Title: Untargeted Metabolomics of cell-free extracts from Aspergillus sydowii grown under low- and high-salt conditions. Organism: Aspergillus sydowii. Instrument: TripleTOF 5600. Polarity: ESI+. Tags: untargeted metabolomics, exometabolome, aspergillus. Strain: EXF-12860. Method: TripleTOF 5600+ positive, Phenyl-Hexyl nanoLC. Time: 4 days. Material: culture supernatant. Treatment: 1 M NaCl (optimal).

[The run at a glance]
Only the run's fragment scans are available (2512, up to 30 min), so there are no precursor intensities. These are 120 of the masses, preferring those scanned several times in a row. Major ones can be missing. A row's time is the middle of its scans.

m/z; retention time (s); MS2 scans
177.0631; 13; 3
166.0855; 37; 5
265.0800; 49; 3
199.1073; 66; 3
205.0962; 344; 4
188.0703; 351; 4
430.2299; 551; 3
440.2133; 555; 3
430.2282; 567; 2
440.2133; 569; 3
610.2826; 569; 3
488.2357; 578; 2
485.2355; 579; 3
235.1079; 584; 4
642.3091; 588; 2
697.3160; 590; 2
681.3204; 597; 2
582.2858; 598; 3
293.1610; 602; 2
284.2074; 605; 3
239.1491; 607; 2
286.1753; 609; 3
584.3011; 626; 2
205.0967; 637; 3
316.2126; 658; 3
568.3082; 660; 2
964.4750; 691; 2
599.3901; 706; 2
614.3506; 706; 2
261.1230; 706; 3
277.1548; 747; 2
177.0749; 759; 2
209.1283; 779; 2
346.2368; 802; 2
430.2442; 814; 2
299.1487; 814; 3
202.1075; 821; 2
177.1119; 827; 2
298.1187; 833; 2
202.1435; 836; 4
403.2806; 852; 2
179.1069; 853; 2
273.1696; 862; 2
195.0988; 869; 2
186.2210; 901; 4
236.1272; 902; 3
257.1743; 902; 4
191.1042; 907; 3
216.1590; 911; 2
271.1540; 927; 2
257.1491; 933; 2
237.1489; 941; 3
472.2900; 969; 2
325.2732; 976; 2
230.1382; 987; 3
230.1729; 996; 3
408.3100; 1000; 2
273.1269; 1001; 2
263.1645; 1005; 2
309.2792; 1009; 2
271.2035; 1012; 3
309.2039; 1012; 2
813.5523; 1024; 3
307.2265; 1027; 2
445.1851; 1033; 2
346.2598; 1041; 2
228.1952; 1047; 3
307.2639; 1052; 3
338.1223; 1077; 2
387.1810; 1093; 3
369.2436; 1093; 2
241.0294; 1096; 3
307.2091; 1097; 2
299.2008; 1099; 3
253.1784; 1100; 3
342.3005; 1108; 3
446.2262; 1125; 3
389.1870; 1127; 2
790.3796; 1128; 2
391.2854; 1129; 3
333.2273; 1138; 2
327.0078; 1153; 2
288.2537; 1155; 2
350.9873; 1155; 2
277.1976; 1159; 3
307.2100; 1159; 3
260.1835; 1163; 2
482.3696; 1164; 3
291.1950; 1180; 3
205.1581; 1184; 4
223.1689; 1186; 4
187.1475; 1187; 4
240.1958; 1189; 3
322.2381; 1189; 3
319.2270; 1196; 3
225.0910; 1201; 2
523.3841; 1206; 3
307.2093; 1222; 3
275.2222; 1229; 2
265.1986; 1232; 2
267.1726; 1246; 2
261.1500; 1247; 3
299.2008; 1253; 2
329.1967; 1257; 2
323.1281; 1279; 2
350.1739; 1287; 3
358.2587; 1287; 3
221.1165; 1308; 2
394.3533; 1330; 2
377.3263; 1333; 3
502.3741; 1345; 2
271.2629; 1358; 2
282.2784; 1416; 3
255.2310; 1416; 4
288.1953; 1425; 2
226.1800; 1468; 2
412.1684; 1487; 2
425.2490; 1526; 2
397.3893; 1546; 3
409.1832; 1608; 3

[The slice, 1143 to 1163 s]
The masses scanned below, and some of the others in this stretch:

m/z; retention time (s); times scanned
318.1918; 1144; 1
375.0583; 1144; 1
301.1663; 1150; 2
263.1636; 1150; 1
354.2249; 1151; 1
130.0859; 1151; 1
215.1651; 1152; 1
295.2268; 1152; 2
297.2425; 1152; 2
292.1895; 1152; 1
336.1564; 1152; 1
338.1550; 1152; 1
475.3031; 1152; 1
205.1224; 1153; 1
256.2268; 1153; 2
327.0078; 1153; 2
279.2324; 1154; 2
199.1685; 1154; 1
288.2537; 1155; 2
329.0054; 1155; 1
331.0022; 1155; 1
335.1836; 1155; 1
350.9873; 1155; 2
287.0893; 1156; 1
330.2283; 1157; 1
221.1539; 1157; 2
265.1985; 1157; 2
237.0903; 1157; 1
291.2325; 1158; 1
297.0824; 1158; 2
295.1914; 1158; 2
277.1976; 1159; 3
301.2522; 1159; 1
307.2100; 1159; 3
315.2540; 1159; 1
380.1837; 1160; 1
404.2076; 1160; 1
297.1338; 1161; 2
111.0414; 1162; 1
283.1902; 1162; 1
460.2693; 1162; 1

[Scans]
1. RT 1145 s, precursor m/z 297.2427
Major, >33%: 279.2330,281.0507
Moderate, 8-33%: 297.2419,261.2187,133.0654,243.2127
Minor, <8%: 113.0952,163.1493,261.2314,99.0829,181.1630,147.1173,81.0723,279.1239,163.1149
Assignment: Ion formula C18H33O3+; adduct and structure open. (p = 1.00)

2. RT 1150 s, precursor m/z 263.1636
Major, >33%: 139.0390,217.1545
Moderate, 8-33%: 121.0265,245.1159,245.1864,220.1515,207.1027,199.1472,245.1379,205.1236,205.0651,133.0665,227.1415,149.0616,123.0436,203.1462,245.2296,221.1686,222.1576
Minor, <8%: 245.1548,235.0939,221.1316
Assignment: Mass differences fit C4H8 to 207.1027, CH2O2 + H2O to 199.1472. No formula scored well. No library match.

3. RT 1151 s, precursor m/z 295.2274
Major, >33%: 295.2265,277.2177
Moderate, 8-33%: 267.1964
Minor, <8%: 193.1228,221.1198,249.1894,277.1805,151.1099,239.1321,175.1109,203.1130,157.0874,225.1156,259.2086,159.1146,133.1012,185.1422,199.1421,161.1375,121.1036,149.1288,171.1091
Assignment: Peaks explained: 277.2177 C18H29O2+, 267.1964 C16H27O3+. Ion formula C18H31O3+; adduct and structure open. (p = 1.00)

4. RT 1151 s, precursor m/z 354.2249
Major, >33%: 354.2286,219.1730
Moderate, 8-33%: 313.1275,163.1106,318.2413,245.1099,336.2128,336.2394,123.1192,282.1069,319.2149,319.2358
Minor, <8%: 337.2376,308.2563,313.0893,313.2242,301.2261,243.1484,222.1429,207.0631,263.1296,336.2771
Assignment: Mass differences fit H2O to 336.2128. Candidate ion formulas, none certain: C19H32NO5+, score 0.18. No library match.

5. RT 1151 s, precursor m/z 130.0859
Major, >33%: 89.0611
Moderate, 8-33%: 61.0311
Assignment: Ion formula C6H12NO2+; adduct and structure open. (p = 1.00)

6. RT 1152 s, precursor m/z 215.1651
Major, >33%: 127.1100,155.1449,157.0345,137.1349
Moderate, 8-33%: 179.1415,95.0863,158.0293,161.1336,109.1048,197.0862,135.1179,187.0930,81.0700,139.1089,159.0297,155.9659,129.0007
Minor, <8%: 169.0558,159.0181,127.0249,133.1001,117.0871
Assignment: Mass differences fit 3 H2O to 161.1336, C2H4O2 to 155.1449. C12H23O3+; most likely C12H22O3 as [M+H]+. No structure assigned.

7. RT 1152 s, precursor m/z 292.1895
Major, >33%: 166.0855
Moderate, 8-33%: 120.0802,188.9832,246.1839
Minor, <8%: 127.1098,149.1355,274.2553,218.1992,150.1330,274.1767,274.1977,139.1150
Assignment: Mass differences fit CH2O2 to 246.1839. C17H26NO3+; most likely C17H25NO3 as [M+H]+. No structure assigned. A better scan would help confirm this. (p = 0.92).
Structure candidates for C17H25NO3 [M+H]+, most likely first: Phe-C8:0, CCCCCCCC(=O)NC(Cc1ccccc1)C(=O)O, p=0.17 | not listed, p=0.83

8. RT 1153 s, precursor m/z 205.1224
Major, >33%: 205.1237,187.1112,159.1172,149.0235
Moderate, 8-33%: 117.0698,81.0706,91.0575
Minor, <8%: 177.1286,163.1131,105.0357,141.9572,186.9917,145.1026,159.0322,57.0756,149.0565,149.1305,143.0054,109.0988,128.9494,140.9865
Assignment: Mass differences fit H2O to 187.1112, CO to 177.1286, C2H2O to 163.1131, CH2O2 to 159.1172. Fragment formulas: 187.1112 C13H15O+, 159.1172 C12H15+, 117.0698 C9H9+. C13H17O2+; most likely C13H16O2 as [M+H]+. No structure assigned. (p = 0.82).
Structure candidates for C13H16O2 [M+H]+, most likely first: 4,5a,6,9,9a,9b-hexahydro-1H-dibenzofuran-4a-carbaldehyde, O=CC12CC=CCC1C1CC=CCC1O2, p=0.09 | 4,4a,5a,6,9,9b-hexahydro-1H-dibenzofuran-9a-carbaldehyde, O=CC12CC=CCC1OC1CC=CCC12, p=0.04 | not listed, p=0.87

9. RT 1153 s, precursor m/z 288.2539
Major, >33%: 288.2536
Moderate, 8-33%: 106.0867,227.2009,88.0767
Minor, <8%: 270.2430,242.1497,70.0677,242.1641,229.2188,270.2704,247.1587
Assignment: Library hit: Lauryl diethanolamide; C16H33NO3; [M+H]+; CCCCCCCCCCCC(=O)N(CCO)CCO. Branching and double-bond position are not determined by this spectrum.

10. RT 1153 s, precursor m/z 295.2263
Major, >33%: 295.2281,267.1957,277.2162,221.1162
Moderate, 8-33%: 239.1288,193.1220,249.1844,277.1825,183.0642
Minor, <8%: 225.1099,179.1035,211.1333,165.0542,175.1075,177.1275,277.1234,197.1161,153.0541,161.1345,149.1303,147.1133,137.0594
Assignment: Mass differences fit H2O to 277.2162, C2H4 to 267.1957, C2H6O to 249.1844. Fragment formulas: 277.2162 C18H29O2+, 267.1957 C16H27O3+, 193.1220 C12H17O2+. C18H31O3+; most likely C18H30O3 as [M+H]+. No structure assigned. (p = 0.75)

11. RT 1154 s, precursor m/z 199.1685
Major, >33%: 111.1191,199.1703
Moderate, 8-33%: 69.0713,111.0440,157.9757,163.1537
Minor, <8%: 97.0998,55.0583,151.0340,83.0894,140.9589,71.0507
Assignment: Ion formula C12H23O2+; adduct and structure open. A better scan would help confirm this.

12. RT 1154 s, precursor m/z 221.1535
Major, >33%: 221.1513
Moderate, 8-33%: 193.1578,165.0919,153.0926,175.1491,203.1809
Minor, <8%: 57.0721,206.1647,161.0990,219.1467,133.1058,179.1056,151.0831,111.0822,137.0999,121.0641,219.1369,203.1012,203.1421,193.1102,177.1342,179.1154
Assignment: Mass differences fit CO to 193.1578, CH2O2 to 175.1491, C4H8 to 165.0919, C5H8 to 153.0926. Candidate ion formulas, none certain: C14H21O2+, score 0.81. If C14H21O2+: peaks explained: 193.1578 C13H21O+, 165.0919 C10H13O2+, 153.0926 C9H13O2+. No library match.

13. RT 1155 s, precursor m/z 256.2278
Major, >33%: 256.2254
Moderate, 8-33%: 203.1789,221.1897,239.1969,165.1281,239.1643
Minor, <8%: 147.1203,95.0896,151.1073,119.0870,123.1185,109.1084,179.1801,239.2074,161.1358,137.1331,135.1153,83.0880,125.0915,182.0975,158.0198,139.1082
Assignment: Mass differences fit H2O + NH3 to 221.1897. Peaks explained: 221.1897 C15H25O+, 203.1789 C15H23+, 123.1185 C9H15+, 119.0870 C9H11+. Tentative composition C15H30NO2+.

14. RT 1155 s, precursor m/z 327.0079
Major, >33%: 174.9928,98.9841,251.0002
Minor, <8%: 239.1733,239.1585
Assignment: Tentative composition C9H19Cl3O4P+. (p = 0.80).
Structure candidates for C9H18Cl3O4P [M+H]+, most likely first: Tris(2-chloropropyl) phosphate, CC(Cl)COP(=O)(OCC(C)Cl)OCC(C)Cl, p=0.38 | Tris(1-chloro-2-propyl)phosphate, CC(CCl)OP(=O)(OC(C)CCl)OC(C)CCl, p=0.17 | bis(1-chloropropan-2-yl) 2-chloropropyl phosphate, CC(Cl)COP(=O)(OC(C)CCl)OC(C)CCl, p=0.06 | 1-chloropropan-2-yl bis(2-chloropropyl) phosphate, CC(Cl)COP(=O)(OCC(C)Cl)OC(C)CCl, p=0.04 | Tris(3-chloropropyl) phosphate, O=P(OCCCCl)(OCCCCl)OCCCCl, p=0.04 | not listed, p=0.31

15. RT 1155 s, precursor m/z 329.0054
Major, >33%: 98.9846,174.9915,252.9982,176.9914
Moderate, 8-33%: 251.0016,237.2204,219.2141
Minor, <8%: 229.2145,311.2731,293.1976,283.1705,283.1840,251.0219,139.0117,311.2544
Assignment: No formula scored well. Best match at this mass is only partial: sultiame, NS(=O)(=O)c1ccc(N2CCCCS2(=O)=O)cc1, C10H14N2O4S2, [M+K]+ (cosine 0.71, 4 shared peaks).

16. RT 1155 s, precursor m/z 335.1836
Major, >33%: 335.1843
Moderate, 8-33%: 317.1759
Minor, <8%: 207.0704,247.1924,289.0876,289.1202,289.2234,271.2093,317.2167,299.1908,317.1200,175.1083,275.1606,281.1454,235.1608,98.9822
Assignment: Mass differences fit H2O to 317.1759. C17H28NaO5+; most likely C17H28O5 as [M+Na]+. No structure assigned. Another ion of the same compound would help confirm this. (p = 0.86)

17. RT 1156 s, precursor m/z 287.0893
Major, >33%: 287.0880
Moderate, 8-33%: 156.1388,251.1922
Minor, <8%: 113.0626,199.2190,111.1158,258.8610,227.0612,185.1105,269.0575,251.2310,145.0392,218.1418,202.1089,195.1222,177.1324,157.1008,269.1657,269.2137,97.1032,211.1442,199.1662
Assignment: No formula scored well. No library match.

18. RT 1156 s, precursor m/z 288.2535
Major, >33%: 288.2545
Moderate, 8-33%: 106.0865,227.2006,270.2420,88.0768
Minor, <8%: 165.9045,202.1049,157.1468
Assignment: Fragment formulas: 227.2006 C14H27O2+, 106.0865 C4H12NO2+. [M+H]+ of C16H33NO3: Lauryl diethanolamide, CCCCCCCCCCCC(=O)N(CCO)CCO, or an isomer much like it. (p = 0.98). Class: Fatty Acyls.
Structure candidates for C16H33NO3 [M+H]+, most likely first: Lauryl diethanolamide, CCCCCCCCCCCC(=O)N(CCO)CCO, p=0.16 | not listed, p=0.84

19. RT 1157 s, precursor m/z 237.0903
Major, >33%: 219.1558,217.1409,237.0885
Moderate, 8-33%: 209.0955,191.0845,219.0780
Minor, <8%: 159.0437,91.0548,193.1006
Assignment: Mass differences fit CO to 209.0955, CH2O2 to 191.0845. No formula scored well. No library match.

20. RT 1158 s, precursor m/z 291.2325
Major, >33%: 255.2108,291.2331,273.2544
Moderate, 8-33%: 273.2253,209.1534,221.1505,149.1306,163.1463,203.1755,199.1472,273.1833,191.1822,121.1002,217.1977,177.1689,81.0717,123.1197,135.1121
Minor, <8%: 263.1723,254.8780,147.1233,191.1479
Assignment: Mass differences fit 2 H2O to 255.2108. Ion formula C19H31O2+; adduct and structure open.

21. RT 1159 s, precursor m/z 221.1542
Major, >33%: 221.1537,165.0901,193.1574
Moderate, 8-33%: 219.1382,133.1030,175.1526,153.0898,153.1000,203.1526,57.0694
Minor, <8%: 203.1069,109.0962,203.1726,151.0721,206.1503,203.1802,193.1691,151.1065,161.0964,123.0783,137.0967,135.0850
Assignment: Ion formula C14H21O2+; adduct and structure open. (p = 0.98).
Structure candidates for C14H20O2 [M+H]+, most likely first: 2,2,5,7,8-Pentamethyl-6-chromanol, Cc1c(C)c2c(c(C)c1O)CCC(C)(C)O2, p=0.11 | 2,5-dimethyl-2,5-bis(prop-2-enyl)cyclohexane-1,4-dione, C=CCC1(C)CC(=O)C(C)(CC=C)CC1=O, p=0.11 | CC(C)=CC1OCC2=C1C(=O)CCC2(C)C, p=0.10 | 2,6-Di-tert-butyl-1,4-benzoquinone, CC(C)(C)C1=CC(=O)C=C(C(C)(C)C)C1=O, p=0.05 | not listed, p=0.63

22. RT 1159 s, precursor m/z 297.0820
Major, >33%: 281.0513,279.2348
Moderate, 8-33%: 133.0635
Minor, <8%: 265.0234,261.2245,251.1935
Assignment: Likely siloxane background ion. (p = 0.95)

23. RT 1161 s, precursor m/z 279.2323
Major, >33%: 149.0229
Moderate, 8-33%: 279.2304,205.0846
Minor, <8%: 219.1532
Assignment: Ion formula C18H31O2+; adduct and structure open. A better scan would help confirm this. Much of the strong signal is not assigned to this ion.

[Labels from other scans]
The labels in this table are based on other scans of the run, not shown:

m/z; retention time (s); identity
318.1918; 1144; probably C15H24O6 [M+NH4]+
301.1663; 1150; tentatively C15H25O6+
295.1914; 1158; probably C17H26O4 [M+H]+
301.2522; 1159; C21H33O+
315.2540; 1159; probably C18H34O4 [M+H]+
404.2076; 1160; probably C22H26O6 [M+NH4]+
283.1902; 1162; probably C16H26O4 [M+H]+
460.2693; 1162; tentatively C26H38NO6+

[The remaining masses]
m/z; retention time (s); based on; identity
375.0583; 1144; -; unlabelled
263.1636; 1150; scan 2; unlabelled
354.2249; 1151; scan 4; unlabelled
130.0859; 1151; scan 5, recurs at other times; C6H12NO2+ (perhaps background, or a peak's tail)
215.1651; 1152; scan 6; probably C12H22O3 [M+H]+
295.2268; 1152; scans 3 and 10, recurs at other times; probably C18H30O3 [M+H]+ (perhaps background, or a peak's tail)
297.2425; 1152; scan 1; C18H33O3+
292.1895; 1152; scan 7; probably C17H25NO3 [M+H]+
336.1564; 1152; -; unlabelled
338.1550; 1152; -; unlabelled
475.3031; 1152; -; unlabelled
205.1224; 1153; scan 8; probably C13H16O2 [M+H]+
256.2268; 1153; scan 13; tentatively C15H30NO2+
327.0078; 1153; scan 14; tentatively C9H19Cl3O4P+
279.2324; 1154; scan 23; probably C18H31O2+ (the spectrum may be mixed)
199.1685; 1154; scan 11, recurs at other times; probably C12H23O2+ (perhaps background, or a peak's tail)
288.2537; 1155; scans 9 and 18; putatively Lauryl diethanolamide or an isomer, C16H33NO3 [M+H]+, usually a lab contaminant
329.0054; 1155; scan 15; unlabelled
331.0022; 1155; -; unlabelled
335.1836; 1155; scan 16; probably C17H28O5 [M+Na]+
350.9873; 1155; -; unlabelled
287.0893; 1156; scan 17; unlabelled
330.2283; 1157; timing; probably [M+NH4]+ of the molecule that gives 335.1836 (C17H28O5)
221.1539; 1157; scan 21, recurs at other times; C14H21O2+ (perhaps background, or a peak's tail)
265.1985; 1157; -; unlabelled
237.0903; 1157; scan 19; unlabelled
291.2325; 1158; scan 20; probably C19H31O2+
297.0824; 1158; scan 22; probably a siloxane background ion
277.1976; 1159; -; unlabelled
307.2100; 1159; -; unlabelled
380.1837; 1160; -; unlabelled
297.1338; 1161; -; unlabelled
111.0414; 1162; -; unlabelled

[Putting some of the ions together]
- At 1155 s, 2 masses probably come from one molecule, C17H28O5: 335.1836 [M+Na]+ and 330.2283 [M+NH4]+.